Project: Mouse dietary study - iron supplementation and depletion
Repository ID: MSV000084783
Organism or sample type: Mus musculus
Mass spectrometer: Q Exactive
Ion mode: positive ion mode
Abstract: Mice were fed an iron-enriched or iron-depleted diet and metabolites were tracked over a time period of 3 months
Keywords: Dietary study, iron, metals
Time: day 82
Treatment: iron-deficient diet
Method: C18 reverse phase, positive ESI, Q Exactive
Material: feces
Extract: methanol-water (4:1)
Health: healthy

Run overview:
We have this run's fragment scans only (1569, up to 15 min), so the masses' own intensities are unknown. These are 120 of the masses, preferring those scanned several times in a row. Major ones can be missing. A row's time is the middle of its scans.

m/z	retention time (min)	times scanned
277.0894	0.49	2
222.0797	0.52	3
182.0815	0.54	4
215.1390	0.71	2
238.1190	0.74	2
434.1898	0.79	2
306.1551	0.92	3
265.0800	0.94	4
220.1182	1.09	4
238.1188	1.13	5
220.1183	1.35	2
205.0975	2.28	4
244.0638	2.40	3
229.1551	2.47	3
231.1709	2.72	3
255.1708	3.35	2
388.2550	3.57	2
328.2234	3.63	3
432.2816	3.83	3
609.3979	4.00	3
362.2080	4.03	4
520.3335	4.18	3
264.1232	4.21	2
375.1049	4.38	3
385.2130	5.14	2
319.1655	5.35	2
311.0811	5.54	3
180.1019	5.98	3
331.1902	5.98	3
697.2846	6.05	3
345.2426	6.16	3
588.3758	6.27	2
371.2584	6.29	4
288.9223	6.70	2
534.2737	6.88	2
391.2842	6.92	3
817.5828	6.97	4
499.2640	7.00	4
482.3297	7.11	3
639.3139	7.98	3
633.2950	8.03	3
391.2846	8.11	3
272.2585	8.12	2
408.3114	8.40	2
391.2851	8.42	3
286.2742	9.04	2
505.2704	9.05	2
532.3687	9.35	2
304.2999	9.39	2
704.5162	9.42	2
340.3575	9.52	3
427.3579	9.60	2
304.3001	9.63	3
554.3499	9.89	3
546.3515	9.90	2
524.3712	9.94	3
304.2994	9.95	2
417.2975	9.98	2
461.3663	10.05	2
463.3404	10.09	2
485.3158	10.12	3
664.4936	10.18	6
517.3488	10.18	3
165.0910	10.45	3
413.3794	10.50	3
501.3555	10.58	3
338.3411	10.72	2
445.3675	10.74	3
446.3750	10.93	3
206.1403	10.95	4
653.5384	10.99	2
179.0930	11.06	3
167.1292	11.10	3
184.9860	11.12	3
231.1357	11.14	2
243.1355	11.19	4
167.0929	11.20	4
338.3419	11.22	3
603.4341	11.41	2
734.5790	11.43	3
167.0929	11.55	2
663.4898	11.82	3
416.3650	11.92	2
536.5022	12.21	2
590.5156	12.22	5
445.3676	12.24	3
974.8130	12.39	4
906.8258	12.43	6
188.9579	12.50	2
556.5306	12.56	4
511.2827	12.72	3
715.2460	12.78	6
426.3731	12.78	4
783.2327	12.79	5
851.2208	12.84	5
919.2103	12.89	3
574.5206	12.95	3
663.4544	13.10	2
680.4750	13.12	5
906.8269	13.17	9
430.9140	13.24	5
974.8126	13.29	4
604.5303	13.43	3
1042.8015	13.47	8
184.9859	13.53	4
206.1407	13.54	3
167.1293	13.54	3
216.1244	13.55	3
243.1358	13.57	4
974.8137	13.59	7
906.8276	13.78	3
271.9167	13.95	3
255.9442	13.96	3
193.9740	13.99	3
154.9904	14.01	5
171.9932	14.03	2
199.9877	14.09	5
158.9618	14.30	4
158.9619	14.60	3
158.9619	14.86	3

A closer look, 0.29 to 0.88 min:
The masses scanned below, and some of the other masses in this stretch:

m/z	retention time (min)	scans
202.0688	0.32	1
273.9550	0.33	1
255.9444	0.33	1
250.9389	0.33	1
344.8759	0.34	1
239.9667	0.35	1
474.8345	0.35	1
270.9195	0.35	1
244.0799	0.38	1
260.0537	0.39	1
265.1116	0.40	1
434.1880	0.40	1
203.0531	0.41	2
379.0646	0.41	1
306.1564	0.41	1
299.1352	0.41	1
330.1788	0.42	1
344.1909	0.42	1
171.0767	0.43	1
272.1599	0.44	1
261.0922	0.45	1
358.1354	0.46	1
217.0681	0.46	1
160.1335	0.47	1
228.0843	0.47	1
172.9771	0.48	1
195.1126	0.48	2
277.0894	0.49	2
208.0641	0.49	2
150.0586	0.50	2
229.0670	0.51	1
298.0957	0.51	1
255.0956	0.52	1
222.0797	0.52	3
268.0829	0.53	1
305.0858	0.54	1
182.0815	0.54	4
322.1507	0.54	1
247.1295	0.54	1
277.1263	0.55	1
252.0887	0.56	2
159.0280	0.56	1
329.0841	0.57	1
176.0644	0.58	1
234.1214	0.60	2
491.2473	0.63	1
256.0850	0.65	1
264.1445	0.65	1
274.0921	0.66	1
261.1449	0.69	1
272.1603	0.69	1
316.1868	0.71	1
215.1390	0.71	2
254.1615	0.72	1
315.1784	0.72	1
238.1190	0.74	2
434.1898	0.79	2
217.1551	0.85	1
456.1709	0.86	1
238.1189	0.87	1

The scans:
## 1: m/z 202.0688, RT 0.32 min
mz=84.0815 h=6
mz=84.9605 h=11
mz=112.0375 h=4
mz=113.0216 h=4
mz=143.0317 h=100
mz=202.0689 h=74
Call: C6H13NNaO5+; most likely C6H13NO5 as [M+Na]+. No structure assigned.
Annotated peaks:
- 84.0815 = C5H10N+ (loss of CH3NaO5)
- 112.0375 = C3H7NNaO2+ (loss of C3H6O3)
- 113.0216 = C3H6NaO3+ (loss of C3H7NO2)
- 143.0317 = C4H8NaO4+ (loss of C2H5NO)
- 202.0689 = precursor

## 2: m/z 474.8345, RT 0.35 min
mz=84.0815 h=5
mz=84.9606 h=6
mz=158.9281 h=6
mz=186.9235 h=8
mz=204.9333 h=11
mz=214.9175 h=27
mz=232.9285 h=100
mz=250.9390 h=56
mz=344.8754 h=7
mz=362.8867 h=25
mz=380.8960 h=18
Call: Likely inorganic or metal-containing ion.

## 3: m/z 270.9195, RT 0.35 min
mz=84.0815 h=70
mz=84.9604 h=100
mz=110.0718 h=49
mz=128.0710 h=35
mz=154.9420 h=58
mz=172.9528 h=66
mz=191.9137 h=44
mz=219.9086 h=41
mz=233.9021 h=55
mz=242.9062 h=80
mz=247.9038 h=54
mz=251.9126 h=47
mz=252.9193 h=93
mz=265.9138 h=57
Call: Likely inorganic or metal-containing ion.

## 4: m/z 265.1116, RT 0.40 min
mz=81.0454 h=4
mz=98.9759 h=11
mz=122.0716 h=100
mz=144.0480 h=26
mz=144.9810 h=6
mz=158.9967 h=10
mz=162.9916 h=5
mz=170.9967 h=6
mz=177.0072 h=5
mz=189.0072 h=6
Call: Composition C12H17N4OS+; not identified further.
Annotated peaks:
- 81.0454 = C4H5N2+ (loss of C8H12N2OS)
- 122.0716 = C6H8N3+ (loss of C6H9NOS)
- 144.0480 = C6H10NOS+ (loss of C6H7N3)

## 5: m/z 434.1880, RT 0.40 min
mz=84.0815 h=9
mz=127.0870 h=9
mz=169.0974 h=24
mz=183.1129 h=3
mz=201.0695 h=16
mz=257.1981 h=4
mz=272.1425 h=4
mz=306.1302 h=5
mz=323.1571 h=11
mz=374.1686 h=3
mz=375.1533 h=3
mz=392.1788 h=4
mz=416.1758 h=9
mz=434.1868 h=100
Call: Losses from the precursor: C2H2O to 392.1788, C2H4O2 to 374.1686. By mass alone: 127.0870 C6H11N2O+, 84.0815 C5H10N+. Commonly read as 84.0815 (lysine or pipecolate immonium), though other structures fit. No formula scored well. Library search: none.

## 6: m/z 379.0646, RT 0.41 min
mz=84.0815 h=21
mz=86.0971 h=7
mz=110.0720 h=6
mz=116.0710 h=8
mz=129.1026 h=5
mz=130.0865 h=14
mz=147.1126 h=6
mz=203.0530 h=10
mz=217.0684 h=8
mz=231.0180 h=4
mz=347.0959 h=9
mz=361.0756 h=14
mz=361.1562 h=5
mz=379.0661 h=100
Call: By mass alone: 147.1126 C6H15N2O2+, 130.0865 C6H12NO2+, 129.1026 C6H13N2O+, 116.0710 C5H10NO2+, 86.0971 C5H12N+, 84.0815 C5H10N+. Commonly read as 86.0971 (leucine or isoleucine immonium), 84.0815 (lysine or pipecolate immonium), though other structures fit. No formula scored well. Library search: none.

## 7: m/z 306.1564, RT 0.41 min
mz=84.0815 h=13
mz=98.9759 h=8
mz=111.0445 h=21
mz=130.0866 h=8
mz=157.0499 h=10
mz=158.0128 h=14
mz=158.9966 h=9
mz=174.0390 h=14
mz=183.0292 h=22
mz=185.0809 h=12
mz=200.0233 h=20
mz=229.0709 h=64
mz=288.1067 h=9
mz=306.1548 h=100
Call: By mass alone: 130.0866 C6H12NO2+, 111.0445 C6H7O2+, 84.0815 C5H10N+. Commonly read as 84.0815 (lysine or pipecolate immonium), though other structures fit. No formula scored well. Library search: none.

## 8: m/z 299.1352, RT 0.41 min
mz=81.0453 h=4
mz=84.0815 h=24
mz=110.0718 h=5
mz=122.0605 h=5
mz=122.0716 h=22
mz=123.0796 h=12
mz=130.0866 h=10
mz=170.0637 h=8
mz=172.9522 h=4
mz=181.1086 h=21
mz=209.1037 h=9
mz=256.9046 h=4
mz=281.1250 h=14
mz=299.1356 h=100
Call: Losses from the precursor: H2O to 281.1250. Candidate ion formulas, none certain: C12H19N4O5+, score 0.86. Top candidate: [M+H]+ of C12H18N4O5. Under C12H19N4O5+: assigned ions: 281.1250 C12H17N4O4+, 209.1037 C9H13N4O2+, 181.1086 C8H13N4O+, 130.0866 C6H12NO2+, 122.0716 C6H8N3+, 122.0605 C7H8NO+, 110.0718 C5H8N3+, 84.0815 C5H10N+, 81.0453 C4H5N2+. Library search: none.

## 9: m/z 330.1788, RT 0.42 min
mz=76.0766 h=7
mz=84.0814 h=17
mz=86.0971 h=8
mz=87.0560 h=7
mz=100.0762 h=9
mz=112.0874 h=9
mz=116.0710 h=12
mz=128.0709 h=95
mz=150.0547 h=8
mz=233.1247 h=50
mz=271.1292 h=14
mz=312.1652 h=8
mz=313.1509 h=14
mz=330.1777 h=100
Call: C13H24N5O5+; most likely C13H23N5O5 as [M+H]+. No structure assigned.
Annotated peaks:
- 76.0766 = C3H10NO+
- 84.0814 = C5H10N+
- 86.0971 = C5H12N+
- 87.0560 = C3H7N2O+
- 100.0762 = C5H10NO+
- 112.0874 = C5H10N3+
- 116.0710 = C5H10NO2+
- 128.0709 = C6H10NO2+
- 150.0547 = C8H8NO2+ (loss of C5H16N4O3)
- 233.1247 = C8H17N4O4+ (loss of C5H7NO)
- 271.1292 = C12H19N2O5+ (loss of CH5N3)
- 313.1509 = C13H21N4O5+ (loss of NH3)
- 330.1777 = precursor

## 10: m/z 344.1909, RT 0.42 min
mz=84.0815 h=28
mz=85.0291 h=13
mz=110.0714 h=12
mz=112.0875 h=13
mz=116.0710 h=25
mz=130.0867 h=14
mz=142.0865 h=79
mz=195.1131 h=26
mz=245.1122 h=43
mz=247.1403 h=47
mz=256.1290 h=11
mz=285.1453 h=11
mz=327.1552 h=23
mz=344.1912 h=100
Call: By mass alone: 142.0865 C7H12NO2+, 130.0867 C6H12NO2+, 116.0710 C5H10NO2+, 112.0875 C5H10N3+, 110.0714 C5H8N3+, 85.0291 C4H5O2+, 84.0815 C5H10N+. Commonly read as 84.0815 (lysine or pipecolate immonium), though other structures fit. No formula scored well. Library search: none.

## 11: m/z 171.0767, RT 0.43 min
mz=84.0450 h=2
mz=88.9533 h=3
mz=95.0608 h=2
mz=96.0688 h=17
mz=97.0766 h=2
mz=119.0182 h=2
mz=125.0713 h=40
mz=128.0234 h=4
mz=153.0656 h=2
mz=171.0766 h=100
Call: Tentatively 1-methyl-5-imidazolelactic acid, Cn1cncc1CC(O)C(=O)O (C7H10N2O3, [M+H]+). Class: Azoles.
Annotated peaks:
- 84.0450 = C4H6NO+ (loss of C3H5NO2)
- 95.0608 = C5H7N2+ (loss of C2H4O3)
- 97.0766 = C5H9N2+ (loss of C2H2O3)
- 125.0713 = C6H9N2O+ (loss of CH2O2)
- 153.0656 = C7H9N2O2+ (loss of H2O)
- 171.0766 = precursor
Possible structures for C7H10N2O3 [M+H]+ (probability):
- 1-methyl-5-imidazolelactic acid, Cn1cncc1CC(O)C(=O)O 58%
- not listed 42%

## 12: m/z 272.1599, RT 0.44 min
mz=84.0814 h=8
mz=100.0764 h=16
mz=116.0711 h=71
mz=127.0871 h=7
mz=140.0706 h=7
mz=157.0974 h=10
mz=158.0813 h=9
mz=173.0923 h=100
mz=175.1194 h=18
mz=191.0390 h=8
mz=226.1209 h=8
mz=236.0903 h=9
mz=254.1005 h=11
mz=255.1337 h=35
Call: C12H22N3O4+; most likely C12H21N3O4 as [M+H]+. No structure assigned.
Annotated peaks:
- 84.0814 = C5H10N+ (loss of C7H12N2O4)
- 100.0764 = C5H10NO+ (loss of C7H12N2O3)
- 116.0711 = C5H10NO2+ (loss of C7H12N2O2)
- 127.0871 = C6H11N2O+ (loss of C6H11NO3)
- 140.0706 = C7H10NO2+ (loss of C5H12N2O2)
- 157.0974 = C7H13N2O2+ (loss of C5H9NO2)
- 158.0813 = C7H12NO3+ (loss of C5H10N2O)
- 173.0923 = C7H13N2O3+ (loss of C5H9NO)
- 255.1337 = C12H19N2O4+ (loss of NH3)

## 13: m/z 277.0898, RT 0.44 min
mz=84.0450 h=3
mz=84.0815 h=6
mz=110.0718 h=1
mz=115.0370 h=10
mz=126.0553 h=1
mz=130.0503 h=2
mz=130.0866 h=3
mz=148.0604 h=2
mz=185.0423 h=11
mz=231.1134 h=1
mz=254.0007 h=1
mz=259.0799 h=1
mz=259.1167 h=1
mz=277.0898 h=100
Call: Losses from the precursor: H2O to 259.0799, C6H10O5 to 115.0370. By mass alone: 130.0866 C6H12NO2+, 130.0503 C5H8NO3+, 126.0553 C6H8NO2+, 84.0815 C5H10N+, 84.0450 C4H6NO+. Commonly read as 84.0815 (lysine or pipecolate immonium), 84.0450 (glutamate or glutamine fragment), though other structures fit. No formula scored well. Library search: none.

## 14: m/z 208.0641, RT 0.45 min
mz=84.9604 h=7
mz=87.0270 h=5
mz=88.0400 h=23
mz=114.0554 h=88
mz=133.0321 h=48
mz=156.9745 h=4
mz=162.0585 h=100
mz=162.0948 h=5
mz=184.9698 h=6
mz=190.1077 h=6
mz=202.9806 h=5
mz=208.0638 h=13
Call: Tentatively 2-(carboxymethylamino)-4-methylsulfanylbutanoic acid, CSCCC(NCC(=O)O)C(=O)O (C7H13NO4S, [M+H]+).
Annotated peaks:
- 87.0270 = C4H7S+ (loss of C3H7NO4)
- 88.0400 = C3H6NO2+ (loss of C4H8O2S)
- 114.0554 = C5H8NO2+ (loss of C2H6O2S)
- 133.0321 = C5H9O2S+ (loss of C2H5NO2)
- 162.0585 = C6H12NO2S+ (loss of CH2O2)
- 208.0638 = precursor
Possible structures for C7H13NO4S [M+H]+ (probability):
- 2-(carboxymethylamino)-4-methylsulfanylbutanoic acid, CSCCC(NCC(=O)O)C(=O)O 59%
- not listed 41%

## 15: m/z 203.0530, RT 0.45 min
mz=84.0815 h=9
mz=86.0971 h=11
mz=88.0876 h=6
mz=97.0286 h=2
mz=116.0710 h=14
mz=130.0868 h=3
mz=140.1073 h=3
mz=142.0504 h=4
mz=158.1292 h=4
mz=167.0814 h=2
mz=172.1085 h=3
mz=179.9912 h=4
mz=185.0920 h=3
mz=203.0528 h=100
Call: No formula scored well. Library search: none.

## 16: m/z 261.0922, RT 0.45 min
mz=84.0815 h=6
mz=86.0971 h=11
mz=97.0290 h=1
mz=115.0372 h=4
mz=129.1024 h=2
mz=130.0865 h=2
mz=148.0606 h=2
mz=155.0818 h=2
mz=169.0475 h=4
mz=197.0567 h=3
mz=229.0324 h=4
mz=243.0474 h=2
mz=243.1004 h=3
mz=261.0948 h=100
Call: By mass alone: 155.0818 C7H11N2O2+, 130.0865 C6H12NO2+, 97.0290 C5H5O2+, 86.0971 C5H12N+, 84.0815 C5H10N+. Commonly read as 86.0971 (leucine or isoleucine immonium), 84.0815 (lysine or pipecolate immonium), though other structures fit. No formula scored well. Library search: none.

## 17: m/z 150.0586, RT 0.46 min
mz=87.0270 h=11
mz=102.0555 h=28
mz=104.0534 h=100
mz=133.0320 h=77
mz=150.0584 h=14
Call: Composition C5H12NO2S+; not identified further. Class: Carboxylic acids and derivatives.
Annotated peaks:
- 87.0270 = C4H7S+ (loss of CH5NO2)
- 102.0555 = C4H8NO2+ (loss of CH4S)
- 104.0534 = C4H10NS+ (loss of CH2O2)
- 133.0320 = C5H9O2S+ (loss of NH3)
- 150.0584 = precursor

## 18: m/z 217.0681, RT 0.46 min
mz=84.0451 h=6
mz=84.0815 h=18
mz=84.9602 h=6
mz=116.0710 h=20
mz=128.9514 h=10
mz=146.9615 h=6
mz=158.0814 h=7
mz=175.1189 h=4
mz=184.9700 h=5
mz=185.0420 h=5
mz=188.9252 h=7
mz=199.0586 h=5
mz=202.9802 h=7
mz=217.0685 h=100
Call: Losses from the precursor: H2O to 199.0586, CH4O to 185.0420. No formula scored well. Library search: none.

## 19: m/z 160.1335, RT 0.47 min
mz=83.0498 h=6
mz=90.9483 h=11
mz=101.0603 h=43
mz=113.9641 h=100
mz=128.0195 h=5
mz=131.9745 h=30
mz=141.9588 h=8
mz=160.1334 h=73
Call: Tentative composition C8H18NO2+. Much of the strong signal is not assigned to this ion.

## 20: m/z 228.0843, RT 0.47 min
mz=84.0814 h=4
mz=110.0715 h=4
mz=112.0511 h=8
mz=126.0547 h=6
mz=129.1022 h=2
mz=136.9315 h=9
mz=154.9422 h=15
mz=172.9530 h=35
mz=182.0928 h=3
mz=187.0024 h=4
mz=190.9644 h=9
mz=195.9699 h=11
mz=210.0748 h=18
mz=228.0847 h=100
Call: Composition C8H15NNaO5+; not identified further. A better scan would help confirm this.

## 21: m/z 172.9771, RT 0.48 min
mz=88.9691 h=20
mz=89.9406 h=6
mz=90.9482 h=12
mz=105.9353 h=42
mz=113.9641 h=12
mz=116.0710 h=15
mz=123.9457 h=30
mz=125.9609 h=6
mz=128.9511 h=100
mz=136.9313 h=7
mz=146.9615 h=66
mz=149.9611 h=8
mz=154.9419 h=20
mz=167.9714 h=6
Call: Likely inorganic or metal-containing ion.

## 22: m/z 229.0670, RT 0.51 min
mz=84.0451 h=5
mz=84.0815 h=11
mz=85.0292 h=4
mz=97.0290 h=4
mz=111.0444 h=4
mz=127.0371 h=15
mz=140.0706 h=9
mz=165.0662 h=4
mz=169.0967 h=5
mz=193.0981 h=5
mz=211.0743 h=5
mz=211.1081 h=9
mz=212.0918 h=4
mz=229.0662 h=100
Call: By mass alone: 85.0292 C4H5O2+. No formula scored well. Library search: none.

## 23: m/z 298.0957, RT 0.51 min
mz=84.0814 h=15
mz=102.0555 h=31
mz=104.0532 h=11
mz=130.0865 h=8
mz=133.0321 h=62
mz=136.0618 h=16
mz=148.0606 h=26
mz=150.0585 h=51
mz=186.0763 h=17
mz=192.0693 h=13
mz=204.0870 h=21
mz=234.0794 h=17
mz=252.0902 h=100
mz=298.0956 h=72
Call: Level 4: C10H19NO7S | [M+H]+.
Annotated peaks:
- 84.0814 = C5H10N+
- 102.0555 = C4H8NO2+ (loss of C6H12O5S)
- 104.0532 = C4H10NS+ (loss of C6H10O7)
- 130.0865 = C6H12NO2+ (loss of C4H8O5S)
- 133.0321 = C5H9O2S+ (loss of C5H11NO5)
- 136.0618 = C4H10NO4+ (loss of C6H10O3S)
- 148.0606 = C5H10NO4+ (loss of C5H10O3S)
- 150.0585 = C5H12NO2S+ (loss of C5H8O5)
- 186.0763 = C8H12NO4+
- 192.0693 = C7H14NO3S+ (loss of C3H6O4)
- 204.0870 = C8H14NO5+ (loss of C2H6O2S)
- 234.0794 = C9H16NO4S+ (loss of CH2O2 + H2O)
- 252.0902 = C9H18NO5S+ (loss of CH2O2)
- 298.0956 = precursor

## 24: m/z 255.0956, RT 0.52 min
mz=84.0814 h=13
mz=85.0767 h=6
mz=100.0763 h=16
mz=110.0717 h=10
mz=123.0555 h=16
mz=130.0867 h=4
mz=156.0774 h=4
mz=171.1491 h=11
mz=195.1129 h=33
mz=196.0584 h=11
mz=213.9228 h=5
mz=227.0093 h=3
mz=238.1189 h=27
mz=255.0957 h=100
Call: By mass alone: 130.0867 C6H12NO2+, 110.0717 C5H8N3+, 100.0763 C5H10NO+, 85.0767 C4H9N2+, 84.0814 C5H10N+. Commonly read as 110.0717 (histidine immonium), 84.0814 (lysine or pipecolate immonium), though other structures fit. No formula scored well. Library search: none.

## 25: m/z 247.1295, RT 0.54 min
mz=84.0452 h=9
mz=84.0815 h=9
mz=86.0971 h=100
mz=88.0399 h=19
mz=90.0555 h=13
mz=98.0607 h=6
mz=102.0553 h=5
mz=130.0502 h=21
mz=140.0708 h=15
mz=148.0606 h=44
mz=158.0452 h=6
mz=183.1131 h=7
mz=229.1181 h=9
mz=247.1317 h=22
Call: C10H19N2O5+; most likely C10H18N2O5 as [M+H]+. No structure assigned.
Annotated peaks:
- 84.0452 = C4H6NO+ (loss of C6H13NO4)
- 84.0815 = C5H10N+ (loss of C5H9NO5)
- 86.0971 = C5H12N+ (loss of C5H7NO5)
- 88.0399 = C3H6NO2+ (loss of C7H13NO3)
- 90.0555 = C3H8NO2+ (loss of C7H11NO3)
- 98.0607 = C5H8NO+ (loss of C5H11NO4)
- 102.0553 = C4H8NO2+ (loss of C6H11NO3)
- 130.0502 = C5H8NO3+ (loss of C5H11NO2)
- 140.0708 = C7H10NO2+ (loss of C3H9NO3)
- 148.0606 = C5H10NO4+ (loss of C5H9NO)
- 158.0452 = C6H8NO4+ (loss of C4H11NO)
- 183.1131 = C9H15N2O2+ (loss of CH2O2 + H2O)
- 229.1181 = C10H17N2O4+ (loss of H2O)
- 247.1317 = precursor

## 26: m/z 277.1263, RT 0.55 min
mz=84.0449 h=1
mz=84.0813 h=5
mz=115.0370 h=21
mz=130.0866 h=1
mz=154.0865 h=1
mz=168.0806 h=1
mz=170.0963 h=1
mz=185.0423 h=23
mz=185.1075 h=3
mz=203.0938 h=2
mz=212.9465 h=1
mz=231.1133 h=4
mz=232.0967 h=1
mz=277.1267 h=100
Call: By mass alone: 154.0865 C8H12NO2+, 130.0866 C6H12NO2+, 84.0813 C5H10N+, 84.0449 C4H6NO+. Commonly read as 84.0813 (lysine or pipecolate immonium), though other structures fit. No formula scored well. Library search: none.

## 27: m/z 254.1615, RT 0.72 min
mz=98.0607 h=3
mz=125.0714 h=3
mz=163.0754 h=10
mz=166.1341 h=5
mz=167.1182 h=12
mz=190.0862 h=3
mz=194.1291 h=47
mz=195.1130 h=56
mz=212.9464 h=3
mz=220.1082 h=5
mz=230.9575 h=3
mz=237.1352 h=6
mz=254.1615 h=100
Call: Composition C11H20N5O2+; not identified further.
Annotated peaks:
- 98.0607 = C5H8NO+ (loss of C6H12N4O)
- 125.0714 = C6H9N2O+ (loss of C5H11N3O)
- 166.1341 = C9H16N3+ (loss of C2H4N2O2)
- 167.1182 = C9H15N2O+ (loss of C2H5N3O)
- 194.1291 = C10H16N3O+ (loss of CH4N2O)
- 195.1130 = C10H15N2O2+ (loss of CH5N3)
- 237.1352 = C11H17N4O2+ (loss of NH3)
- 254.1615 = precursor

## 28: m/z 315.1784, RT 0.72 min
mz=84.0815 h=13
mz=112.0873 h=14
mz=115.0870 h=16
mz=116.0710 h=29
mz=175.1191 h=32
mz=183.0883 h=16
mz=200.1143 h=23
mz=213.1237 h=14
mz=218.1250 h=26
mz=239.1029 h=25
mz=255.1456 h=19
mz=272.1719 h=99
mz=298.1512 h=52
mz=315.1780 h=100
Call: C12H23N6O4+; most likely C12H22N6O4 as [M+H]+. No structure assigned. Class: Polypeptides.
Annotated peaks:
- 84.0815 = C5H10N+
- 112.0873 = C5H10N3+
- 115.0870 = C5H11N2O+
- 116.0710 = C5H10NO2+ (loss of C7H13N5O2)
- 175.1191 = C6H15N4O2+ (loss of C6H8N2O2)
- 183.0883 = C7H11N4O2+ (loss of C5H12N2O2)
- 200.1143 = C7H14N5O2+ (loss of C5H9NO2)
- 213.1237 = C10H17N2O3+ (loss of C2H6N4O)
- 218.1250 = C7H16N5O3+ (loss of C5H7NO)
- 255.1456 = C11H19N4O3+ (loss of CH4N2O)
- 272.1719 = C11H22N5O3+ (loss of HNCO)
- 298.1512 = C12H20N5O4+ (loss of NH3)
- 315.1780 = precursor

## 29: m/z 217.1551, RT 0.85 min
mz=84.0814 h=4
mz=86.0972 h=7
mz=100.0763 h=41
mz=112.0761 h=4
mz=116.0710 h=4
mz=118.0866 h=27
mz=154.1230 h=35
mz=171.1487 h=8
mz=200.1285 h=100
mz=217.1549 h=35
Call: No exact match. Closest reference: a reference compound, CC(C)C(NCCCN)C(=O)O ([M+H]+ 175.1441), shifted by +42.0106 (+C2H2O). So [M+H]+ of C10H20N2O3. Treat the relationship as a lead only.
Annotated peaks:
- 84.0814 = C5H10N+ (loss of C5H11NO3)
- 86.0972 = C5H12N+ (loss of C5H9NO3)
- 100.0763 = C5H10NO+ (loss of C5H11NO2)
- 154.1230 = C9H16NO+ (loss of CH5NO2)
- 200.1285 = C10H18NO3+ (loss of NH3)
- 217.1549 = precursor

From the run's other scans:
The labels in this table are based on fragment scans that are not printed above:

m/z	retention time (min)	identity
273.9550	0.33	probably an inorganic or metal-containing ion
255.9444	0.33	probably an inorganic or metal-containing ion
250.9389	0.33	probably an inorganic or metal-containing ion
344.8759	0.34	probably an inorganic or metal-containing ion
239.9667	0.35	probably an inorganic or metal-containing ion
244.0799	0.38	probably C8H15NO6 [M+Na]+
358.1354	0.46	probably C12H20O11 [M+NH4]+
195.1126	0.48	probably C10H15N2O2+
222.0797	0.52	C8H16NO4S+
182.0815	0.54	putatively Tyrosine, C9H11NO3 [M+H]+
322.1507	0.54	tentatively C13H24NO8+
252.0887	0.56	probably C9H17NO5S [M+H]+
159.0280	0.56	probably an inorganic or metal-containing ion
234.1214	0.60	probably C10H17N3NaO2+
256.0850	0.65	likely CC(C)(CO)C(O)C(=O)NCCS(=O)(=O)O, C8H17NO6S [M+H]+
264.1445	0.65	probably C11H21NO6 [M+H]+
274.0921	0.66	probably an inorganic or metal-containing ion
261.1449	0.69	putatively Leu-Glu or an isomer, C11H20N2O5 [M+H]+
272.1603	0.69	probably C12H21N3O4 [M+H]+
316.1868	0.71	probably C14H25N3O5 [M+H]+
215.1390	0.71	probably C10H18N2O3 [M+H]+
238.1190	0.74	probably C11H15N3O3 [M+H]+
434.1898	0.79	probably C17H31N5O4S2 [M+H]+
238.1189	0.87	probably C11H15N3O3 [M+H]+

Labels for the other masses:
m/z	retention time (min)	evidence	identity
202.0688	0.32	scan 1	probably C6H13NO5 [M+Na]+
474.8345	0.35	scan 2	probably an inorganic or metal-containing ion
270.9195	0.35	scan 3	probably an inorganic or metal-containing ion
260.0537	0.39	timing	probably [M+K]+ of the molecule that gives 244.0799 (C8H15NO6)
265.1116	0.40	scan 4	C12H17N4OS+
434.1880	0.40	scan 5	unknown
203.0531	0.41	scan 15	unknown
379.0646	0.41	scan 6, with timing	probably [M+K]+ of the molecule that gives 358.1354 (C12H20O11)
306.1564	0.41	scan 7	unknown
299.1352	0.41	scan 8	unknown
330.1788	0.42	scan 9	probably C13H23N5O5 [M+H]+
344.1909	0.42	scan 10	unknown
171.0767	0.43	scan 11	tentatively 1-methyl-5-imidazolelactic acid, C7H10N2O3 [M+H]+
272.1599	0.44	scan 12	probably C12H21N3O4 [M+H]+
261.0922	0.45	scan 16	unknown
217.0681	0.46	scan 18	unknown
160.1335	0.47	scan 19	tentatively C8H18NO2+ (the spectrum may be mixed)
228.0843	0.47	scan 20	probably C8H15NNaO5+
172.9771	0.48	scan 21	probably an inorganic or metal-containing ion
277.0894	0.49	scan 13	unknown
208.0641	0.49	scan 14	tentatively 2-(carboxymethylamino)-4-methylsulfanylbutanoic acid, C7H13NO4S [M+H]+
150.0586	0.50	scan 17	C5H12NO2S+
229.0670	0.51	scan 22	unknown
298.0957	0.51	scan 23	probably C10H19NO7S [M+H]+
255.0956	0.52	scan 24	unknown
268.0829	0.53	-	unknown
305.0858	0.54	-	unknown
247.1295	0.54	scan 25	probably C10H18N2O5 [M+H]+
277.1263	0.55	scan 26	unknown
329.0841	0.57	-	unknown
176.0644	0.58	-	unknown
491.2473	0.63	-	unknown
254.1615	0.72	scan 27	C11H20N5O2+
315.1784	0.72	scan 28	probably C12H22N6O4 [M+H]+
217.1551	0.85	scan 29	probably C10H20N2O3 [M+H]+
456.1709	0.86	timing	probably [M+Na]+ of the molecule that gives 434.1898 (C17H31N5O4S2)

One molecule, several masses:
- At 0.38 min, 2 masses probably come from one molecule, C8H15NO6: 244.0799 [M+Na]+ and 260.0537 [M+K]+.
- At 0.46 min, 2 masses probably come from one molecule, C12H20O11: 358.1354 [M+NH4]+ and 379.0646 [M+K]+.
- At 0.79 min, 2 masses probably come from one molecule, C17H31N5O4S2: 434.1898 [M+H]+ and 456.1709 [M+Na]+.